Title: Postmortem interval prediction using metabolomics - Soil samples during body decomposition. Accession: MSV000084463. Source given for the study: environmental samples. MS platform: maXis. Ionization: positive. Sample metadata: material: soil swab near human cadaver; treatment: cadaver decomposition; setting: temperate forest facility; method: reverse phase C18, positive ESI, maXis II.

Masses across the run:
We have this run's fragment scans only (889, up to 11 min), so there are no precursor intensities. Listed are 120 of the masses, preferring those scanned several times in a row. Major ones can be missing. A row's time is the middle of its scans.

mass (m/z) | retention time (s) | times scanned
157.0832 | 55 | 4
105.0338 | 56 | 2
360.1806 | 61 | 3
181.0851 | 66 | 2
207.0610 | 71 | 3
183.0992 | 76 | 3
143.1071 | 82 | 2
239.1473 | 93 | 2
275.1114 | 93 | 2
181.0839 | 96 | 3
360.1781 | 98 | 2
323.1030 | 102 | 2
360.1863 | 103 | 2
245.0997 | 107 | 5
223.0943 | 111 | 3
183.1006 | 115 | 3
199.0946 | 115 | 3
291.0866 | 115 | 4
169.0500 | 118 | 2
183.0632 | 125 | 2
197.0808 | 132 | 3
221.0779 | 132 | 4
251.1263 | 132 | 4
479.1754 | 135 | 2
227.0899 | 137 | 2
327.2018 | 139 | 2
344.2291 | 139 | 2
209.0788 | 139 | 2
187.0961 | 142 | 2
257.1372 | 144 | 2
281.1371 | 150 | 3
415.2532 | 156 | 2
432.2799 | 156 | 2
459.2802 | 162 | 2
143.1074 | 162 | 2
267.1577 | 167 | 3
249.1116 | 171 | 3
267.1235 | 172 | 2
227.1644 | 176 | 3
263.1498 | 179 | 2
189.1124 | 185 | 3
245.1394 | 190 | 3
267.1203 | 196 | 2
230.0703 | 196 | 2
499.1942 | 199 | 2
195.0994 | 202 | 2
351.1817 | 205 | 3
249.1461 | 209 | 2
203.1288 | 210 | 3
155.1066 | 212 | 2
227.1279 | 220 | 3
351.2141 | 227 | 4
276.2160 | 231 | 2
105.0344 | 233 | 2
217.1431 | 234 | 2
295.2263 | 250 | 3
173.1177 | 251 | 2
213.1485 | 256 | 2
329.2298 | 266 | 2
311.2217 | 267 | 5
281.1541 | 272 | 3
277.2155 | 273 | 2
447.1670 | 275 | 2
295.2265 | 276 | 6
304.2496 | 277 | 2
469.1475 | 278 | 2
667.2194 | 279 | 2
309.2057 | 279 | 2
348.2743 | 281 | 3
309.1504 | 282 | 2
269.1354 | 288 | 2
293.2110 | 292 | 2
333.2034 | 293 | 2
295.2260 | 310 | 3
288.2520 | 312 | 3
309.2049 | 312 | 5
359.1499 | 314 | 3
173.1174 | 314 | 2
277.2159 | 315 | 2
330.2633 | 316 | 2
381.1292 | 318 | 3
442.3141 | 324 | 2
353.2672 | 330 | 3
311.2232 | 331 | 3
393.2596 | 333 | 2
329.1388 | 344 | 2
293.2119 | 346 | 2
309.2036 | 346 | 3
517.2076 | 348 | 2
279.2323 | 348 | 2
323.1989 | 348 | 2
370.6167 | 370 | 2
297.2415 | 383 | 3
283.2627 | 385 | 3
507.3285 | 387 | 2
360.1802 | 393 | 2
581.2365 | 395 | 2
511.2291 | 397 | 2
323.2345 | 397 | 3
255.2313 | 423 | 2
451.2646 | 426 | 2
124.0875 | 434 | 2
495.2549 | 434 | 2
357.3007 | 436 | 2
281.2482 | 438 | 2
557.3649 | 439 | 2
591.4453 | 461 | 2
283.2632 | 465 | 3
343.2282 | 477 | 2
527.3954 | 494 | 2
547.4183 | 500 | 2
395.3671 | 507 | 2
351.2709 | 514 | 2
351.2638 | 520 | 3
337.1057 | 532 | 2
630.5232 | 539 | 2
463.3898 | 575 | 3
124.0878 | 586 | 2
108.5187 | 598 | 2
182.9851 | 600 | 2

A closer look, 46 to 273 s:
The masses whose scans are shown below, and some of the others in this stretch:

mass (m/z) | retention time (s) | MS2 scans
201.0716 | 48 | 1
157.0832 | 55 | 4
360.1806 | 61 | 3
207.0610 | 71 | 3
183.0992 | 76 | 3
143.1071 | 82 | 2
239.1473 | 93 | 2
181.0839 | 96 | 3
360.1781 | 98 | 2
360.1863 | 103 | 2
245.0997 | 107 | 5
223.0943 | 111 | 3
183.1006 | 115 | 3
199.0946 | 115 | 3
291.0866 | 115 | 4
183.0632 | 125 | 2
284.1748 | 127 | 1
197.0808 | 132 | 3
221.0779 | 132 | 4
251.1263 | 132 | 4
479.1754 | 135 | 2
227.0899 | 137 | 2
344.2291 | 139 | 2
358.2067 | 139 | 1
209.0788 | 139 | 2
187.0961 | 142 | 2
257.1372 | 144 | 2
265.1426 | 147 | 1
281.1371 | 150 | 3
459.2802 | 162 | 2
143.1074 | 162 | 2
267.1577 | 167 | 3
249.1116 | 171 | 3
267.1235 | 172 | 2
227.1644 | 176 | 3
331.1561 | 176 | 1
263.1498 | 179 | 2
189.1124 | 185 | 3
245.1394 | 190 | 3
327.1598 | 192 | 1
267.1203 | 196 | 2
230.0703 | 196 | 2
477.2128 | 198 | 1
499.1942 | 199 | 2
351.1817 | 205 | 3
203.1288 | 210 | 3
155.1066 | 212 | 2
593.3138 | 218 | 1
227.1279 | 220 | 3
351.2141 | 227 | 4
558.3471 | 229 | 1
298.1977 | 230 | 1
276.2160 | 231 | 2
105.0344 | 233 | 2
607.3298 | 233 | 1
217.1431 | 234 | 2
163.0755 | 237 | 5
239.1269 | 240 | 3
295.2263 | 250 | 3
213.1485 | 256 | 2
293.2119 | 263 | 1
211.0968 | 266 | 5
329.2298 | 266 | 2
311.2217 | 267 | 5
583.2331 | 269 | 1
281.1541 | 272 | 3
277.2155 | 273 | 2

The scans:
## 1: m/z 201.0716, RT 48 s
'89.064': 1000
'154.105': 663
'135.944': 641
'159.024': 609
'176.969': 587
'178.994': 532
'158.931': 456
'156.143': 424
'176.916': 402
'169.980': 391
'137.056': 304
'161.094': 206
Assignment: Precursor loses C3H6 to 159.024, CH2O2 + H2O to 137.056. No formula scored well. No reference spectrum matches.

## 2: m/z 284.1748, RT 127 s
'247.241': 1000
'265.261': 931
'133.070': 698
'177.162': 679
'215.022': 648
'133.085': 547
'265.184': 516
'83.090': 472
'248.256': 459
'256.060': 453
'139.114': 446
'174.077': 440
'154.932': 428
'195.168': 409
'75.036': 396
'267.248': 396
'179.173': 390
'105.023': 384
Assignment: No formula scored well. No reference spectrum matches.

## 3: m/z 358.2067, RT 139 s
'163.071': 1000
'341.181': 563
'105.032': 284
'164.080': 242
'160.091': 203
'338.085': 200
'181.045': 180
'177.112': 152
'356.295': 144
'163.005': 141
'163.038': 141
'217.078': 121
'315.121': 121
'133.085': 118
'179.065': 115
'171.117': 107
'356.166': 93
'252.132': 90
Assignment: Precursor loses NH3 to 341.181. No formula scored well. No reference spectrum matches.

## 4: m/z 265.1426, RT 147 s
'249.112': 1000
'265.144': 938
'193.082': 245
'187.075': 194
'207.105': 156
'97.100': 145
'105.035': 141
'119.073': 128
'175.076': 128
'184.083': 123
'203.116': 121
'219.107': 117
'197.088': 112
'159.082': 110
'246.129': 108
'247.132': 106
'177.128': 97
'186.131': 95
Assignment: Ion formula probably C15H21O4+. (p = 0.90).
Fragment ions:
97.100 C7H13+
159.082 C11H11O+
175.076 C11H11O2+ loss of C4H10O2
177.128 C12H17O+ loss of C3H4O3
187.075 C12H11O2+
247.132 C15H19O3+ loss of H2O
249.112 C14H17O4+ loss of CH4
265.144 C15H21O4+ precursor

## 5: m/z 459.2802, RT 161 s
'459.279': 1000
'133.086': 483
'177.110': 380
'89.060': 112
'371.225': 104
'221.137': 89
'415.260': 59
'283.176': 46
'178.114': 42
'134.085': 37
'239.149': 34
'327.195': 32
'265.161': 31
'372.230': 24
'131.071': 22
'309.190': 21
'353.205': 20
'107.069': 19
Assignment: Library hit: decaethylene glycol; C20H42O11; [M+H]+; OCCOCCOCCOCCOCCOCCOCCOCCOCCOCCO. (Organic oxygen compounds / Organooxygen compounds).
Fragment ions:
89.060 C4H9O2+ (piece *CCOCCO)
107.069 C4H11O3+ (piece *OCCOCCO)
131.071 C6H11O3+
133.086 C6H13O3+ (piece *CCOCCOCCO)
177.110 C8H17O4+ (piece *CCOCCOCCOCCO)
221.137 C10H21O5+ (piece *CCOCCOCCOCCOCCO)
239.149 C10H23O6+ (piece *OCCOCCOCCOCCOCCO)
283.176 C12H27O7+ (piece *OCCOCCOCCOCCOCCOCCO)
309.190 C14H29O7+ (piece *CCOCCOCCOCCOCCOCCOCCO)
371.225 C16H35O9+ (piece *OCCOCCOCCOCCOCCOCCOCCOCCO)
459.279 C20H43O11+ precursor

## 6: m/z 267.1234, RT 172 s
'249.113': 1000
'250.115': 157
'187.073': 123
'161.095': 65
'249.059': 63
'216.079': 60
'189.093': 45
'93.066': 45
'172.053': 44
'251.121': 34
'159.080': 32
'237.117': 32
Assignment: Likely formula C14H18O5 ([M+H]+, ion C14H19O5+). (p = 0.92).
Fragment ions:
161.095 C11H13O+
249.113 C14H17O4+ loss of H2O

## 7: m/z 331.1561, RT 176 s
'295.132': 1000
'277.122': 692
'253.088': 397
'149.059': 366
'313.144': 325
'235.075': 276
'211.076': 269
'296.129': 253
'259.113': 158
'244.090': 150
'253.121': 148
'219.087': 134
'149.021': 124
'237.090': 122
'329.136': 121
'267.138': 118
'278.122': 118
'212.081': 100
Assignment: Precursor loses H2O to 313.144. Candidate ion formulas, none certain: C19H23O5+, score 0.64. Assuming C19H23O5+: assigned product ions: 313.144 C19H21O4+, 295.132 C19H19O3+, 277.122 C19H17O2+, 267.138 C18H19O2+, 259.113 C19H15O+, 253.121 C17H17O2+, 253.088 C16H13O3+, 237.090 C16H13O2+, 235.075 C16H11O2+, 211.076 C14H11O2+, 149.059 C9H9O2+. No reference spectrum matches.

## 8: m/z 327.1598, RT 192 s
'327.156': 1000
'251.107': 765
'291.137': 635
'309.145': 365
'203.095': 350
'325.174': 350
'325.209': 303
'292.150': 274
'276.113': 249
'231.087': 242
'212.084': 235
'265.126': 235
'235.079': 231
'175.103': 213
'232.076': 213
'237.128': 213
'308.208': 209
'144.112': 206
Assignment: Precursor loses 2 H2O to 291.137. No formula scored well. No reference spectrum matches.

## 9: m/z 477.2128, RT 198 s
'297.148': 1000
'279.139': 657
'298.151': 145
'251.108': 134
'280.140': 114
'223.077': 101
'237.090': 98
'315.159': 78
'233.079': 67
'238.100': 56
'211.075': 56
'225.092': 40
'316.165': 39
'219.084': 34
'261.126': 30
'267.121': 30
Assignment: Likely formula C25H32O9 ([M+H]+, ion C25H33O9+). (p = 0.96).
Fragment ions:
211.075 C14H11O2+
223.077 C15H11O2+
233.079 C13H13O4+
237.090 C16H13O2+
251.108 C17H15O2+
279.139 C19H19O2+
297.148 C19H21O3+
315.159 C19H23O4+

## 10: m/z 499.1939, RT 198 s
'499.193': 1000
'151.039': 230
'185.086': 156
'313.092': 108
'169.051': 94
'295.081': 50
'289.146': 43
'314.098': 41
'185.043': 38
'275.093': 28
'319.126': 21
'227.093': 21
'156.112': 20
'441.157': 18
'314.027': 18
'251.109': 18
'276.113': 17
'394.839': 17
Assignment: Appears at about the same time as scan 9, and the two masses fit one molecule, C25H32O9, as [M+H]+ there and [M+Na]+ here. The ion is then C25H32NaO9+.
Fragment ions:
151.039 C8H7O3+
169.051 C8H9O4+
227.093 C11H15O5+
251.109 C17H15O2+
275.093 C15H15O5+
289.146 C17H21O4+
499.193 C25H32NaO9+ precursor

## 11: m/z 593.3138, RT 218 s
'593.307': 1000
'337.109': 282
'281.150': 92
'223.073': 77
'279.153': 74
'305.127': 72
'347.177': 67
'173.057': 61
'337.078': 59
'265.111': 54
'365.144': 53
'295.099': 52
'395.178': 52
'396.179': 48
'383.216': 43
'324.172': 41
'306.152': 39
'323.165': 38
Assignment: Candidate ion formulas, none certain: C32H51O6P2+, score 0.19. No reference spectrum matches.

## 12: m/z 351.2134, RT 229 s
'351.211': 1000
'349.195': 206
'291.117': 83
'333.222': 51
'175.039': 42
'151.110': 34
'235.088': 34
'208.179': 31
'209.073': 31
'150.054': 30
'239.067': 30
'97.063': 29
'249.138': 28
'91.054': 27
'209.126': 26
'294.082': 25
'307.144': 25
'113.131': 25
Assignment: Ion formula probably C18H32NaO5+. A better scan would help confirm this.

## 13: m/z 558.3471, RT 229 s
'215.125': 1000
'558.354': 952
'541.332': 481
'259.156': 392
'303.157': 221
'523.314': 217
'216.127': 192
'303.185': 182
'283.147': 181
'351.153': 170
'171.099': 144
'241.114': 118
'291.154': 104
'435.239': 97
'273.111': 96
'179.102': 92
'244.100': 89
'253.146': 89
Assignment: Precursor loses H2O + NH3 to 523.314. Candidate ion formulas, none certain: C27H54NNaO7P+, score 0.21. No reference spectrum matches.

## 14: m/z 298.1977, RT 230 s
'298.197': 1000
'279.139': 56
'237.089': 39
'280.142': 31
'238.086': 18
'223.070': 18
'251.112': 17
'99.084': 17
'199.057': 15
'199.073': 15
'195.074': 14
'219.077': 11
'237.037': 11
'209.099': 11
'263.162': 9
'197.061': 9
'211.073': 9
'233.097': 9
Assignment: Composition C14H29NNaO4+; not identified further. Another ion of the same compound would help confirm this.

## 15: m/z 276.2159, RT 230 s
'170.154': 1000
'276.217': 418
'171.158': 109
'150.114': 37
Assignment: [M+H]+ of C14H29NO4, probably N-[2-[2-(2-hydroxyethoxy)ethoxy]ethyl]octanamide, CCCCCCCC(=O)NCCOCCOCCO. (p = 0.74). Class: Carboxylic acids and derivatives. A better scan would help confirm this.
Fragment ions:
170.154 C10H20NO+ (piece *CCNC(=O)CCCCCCC)
276.217 C14H30NO4+ precursor
Chance of each structure for C14H29NO4 [M+H]+:
N-[2-[2-(2-hydroxyethoxy)ethoxy]ethyl]octanamide, CCCCCCCC(=O)NCCOCCOCCO: 0.74
not listed: 0.26

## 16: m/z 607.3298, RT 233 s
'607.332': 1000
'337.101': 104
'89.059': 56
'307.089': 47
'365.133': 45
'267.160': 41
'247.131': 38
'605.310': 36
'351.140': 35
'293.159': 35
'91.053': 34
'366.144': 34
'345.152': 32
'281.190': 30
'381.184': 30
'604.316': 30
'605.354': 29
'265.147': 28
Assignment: Low-mass fragments fit 89.059 C4H9O2+. Commonly read as 89.059 (polyethylene glycol unit), though other structures fit. No formula scored well. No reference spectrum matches.

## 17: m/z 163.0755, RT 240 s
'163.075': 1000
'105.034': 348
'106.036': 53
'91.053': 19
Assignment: Composition C10H11O2+; not identified further. Possibly formed in the source. (p = 1.00).
Fragment ions:
91.053 C7H7+ loss of C3H4O2
105.034 C7H5O+ loss of C3H6O
163.075 C10H11O2+ precursor

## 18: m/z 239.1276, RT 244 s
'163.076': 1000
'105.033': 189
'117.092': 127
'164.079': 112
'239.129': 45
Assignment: Likely formula C13H18O4 ([M+H]+, ion C13H19O4+). (p = 1.00). Class: Benzene and substituted derivatives.
Fragment ions:
105.033 C7H5O+
117.092 C6H13O2+
163.076 C10H11O2+ loss of C3H8O2
239.129 C13H19O4+ precursor

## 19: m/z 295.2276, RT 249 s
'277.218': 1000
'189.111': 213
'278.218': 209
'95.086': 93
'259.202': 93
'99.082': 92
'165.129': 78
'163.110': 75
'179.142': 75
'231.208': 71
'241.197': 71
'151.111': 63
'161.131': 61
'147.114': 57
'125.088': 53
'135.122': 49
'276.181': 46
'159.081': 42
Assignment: Likely formula C18H30O3 ([M+H]+, ion C18H31O3+). (p = 0.96).
Fragment ions:
95.086 C7H11+
99.082 C6H11O+
151.111 C10H15O+
159.081 C11H11O+
161.131 C12H17+
163.110 C11H15O+
165.129 C11H17O+
179.142 C12H19O+
241.197 C18H25+ loss of 3 H2O
277.218 C18H29O2+ loss of H2O

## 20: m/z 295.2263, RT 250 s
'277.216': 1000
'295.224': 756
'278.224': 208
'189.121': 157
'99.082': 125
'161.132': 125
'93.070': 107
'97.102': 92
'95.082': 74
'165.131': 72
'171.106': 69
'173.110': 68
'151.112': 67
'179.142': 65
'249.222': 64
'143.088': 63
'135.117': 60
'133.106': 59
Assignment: Composition C18H31O3+; not identified further. (p = 1.00).
Fragment ions:
93.070 C7H9+
97.102 C7H13+
99.082 C6H11O+
135.117 C10H15+
151.112 C10H15O+
161.132 C12H17+
179.142 C12H19O+
249.222 C17H29O+ loss of CH2O2
277.216 C18H29O2+ loss of H2O
295.224 C18H31O3+ precursor

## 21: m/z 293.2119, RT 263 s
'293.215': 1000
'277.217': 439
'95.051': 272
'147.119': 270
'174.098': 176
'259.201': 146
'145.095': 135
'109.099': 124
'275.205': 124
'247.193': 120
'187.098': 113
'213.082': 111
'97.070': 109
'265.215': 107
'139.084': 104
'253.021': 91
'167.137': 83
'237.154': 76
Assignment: Precursor loses CO to 265.215. Low-mass fragments fit 95.051 C6H7O+. No formula scored well. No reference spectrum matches.

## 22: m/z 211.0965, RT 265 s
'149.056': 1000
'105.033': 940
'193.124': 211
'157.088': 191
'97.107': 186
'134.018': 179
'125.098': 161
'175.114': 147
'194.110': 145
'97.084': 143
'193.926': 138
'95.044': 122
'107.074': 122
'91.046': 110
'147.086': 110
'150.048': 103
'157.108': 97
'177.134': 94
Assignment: Ion formula probably C11H15O4+. A better scan would help confirm this.

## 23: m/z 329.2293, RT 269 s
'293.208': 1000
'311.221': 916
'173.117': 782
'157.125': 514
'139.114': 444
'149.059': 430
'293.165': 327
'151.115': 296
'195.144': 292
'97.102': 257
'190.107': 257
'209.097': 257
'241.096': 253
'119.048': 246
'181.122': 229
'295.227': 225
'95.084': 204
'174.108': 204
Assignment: Ion formula probably C18H33O5+. A better scan would help confirm this. Much of the strong signal is not assigned to this ion.

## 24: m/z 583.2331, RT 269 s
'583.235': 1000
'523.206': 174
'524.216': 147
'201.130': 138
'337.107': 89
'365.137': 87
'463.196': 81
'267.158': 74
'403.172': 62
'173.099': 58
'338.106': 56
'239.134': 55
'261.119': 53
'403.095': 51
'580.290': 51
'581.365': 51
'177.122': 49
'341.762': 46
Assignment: Precursor loses C6H12O6 to 403.172. No formula scored well. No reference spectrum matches.

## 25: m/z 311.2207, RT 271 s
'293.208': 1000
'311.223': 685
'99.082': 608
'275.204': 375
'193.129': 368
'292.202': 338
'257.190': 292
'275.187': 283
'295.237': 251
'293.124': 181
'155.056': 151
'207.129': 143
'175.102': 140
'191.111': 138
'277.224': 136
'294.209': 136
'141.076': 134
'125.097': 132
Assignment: Composition C18H31O4+; not identified further. A better scan would help confirm this. Much of the strong signal is not assigned to this ion.

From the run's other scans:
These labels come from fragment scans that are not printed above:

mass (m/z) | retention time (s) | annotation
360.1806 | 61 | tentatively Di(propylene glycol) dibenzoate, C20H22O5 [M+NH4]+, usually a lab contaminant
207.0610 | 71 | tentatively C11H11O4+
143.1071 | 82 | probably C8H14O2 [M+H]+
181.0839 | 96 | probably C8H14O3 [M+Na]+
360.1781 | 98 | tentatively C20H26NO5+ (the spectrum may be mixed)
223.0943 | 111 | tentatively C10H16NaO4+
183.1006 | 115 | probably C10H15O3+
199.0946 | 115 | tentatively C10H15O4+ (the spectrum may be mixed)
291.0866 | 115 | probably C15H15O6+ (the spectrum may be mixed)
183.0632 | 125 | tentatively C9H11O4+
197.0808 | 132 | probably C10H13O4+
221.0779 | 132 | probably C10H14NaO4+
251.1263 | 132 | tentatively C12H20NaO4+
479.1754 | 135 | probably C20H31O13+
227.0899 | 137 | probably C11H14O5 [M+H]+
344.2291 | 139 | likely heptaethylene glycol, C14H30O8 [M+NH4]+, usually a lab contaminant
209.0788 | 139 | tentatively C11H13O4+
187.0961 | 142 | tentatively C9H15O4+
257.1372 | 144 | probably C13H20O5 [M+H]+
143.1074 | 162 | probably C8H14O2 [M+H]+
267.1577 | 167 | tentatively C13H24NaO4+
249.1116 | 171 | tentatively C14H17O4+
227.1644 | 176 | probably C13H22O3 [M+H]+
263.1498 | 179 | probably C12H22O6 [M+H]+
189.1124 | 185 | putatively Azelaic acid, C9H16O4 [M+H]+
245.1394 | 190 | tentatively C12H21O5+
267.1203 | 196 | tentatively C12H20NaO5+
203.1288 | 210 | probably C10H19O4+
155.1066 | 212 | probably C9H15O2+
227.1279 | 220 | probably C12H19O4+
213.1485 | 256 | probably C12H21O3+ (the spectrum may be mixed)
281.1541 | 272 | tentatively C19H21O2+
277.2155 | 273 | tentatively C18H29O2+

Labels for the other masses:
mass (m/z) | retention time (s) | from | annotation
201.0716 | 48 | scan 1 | not assigned
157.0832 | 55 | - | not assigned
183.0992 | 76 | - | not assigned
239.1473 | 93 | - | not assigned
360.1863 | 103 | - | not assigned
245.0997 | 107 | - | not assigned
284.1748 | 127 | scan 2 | not assigned
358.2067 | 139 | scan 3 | not assigned
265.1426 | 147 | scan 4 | tentatively C15H21O4+
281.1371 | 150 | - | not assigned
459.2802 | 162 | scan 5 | putatively decaethylene glycol, C20H42O11 [M+H]+, usually a lab contaminant
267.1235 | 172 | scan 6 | probably C14H18O5 [M+H]+
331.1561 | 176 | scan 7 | not assigned
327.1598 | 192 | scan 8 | not assigned
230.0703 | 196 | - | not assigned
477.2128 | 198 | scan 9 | probably C25H32O9 [M+H]+
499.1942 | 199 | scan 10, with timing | probably [M+Na]+ of the molecule that gives 477.2128 (C25H32O9)
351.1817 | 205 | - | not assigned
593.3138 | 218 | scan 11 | not assigned
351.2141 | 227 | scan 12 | tentatively C18H32NaO5+
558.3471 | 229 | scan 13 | not assigned
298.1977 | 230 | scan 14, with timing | probably [M+Na]+ of the molecule that gives 276.2160 (C14H29NO4)
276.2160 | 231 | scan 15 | likely N-[2-[2-(2-hydroxyethoxy)ethoxy]ethyl]octanamide, C14H29NO4 [M+H]+
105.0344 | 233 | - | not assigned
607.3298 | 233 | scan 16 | not assigned
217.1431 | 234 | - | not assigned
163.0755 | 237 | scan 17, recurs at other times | C10H11O2+ (perhaps background, or a peak's tail)
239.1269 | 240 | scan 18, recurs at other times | probably C13H18O4 [M+H]+ (perhaps background, or a peak's tail)
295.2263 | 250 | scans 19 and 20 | probably C18H30O3 [M+H]+
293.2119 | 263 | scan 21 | not assigned
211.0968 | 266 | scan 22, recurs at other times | tentatively C11H15O4+ (perhaps background, or a peak's tail)
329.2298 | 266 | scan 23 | tentatively C18H33O5+ (the spectrum may be mixed)
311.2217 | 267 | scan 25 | probably C18H31O4+ (the spectrum may be mixed)
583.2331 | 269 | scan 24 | not assigned

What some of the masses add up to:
- At 198 s, 2 masses probably come from one molecule, C25H32O9: 477.2128 [M+H]+ and 499.1942 [M+Na]+.
- At 231 s, 2 masses probably come from one molecule, likely N-[2-[2-(2-hydroxyethoxy)ethoxy]ethyl]octanamide (C14H29NO4): 276.2160 [M+H]+ and 298.1977 [M+Na]+.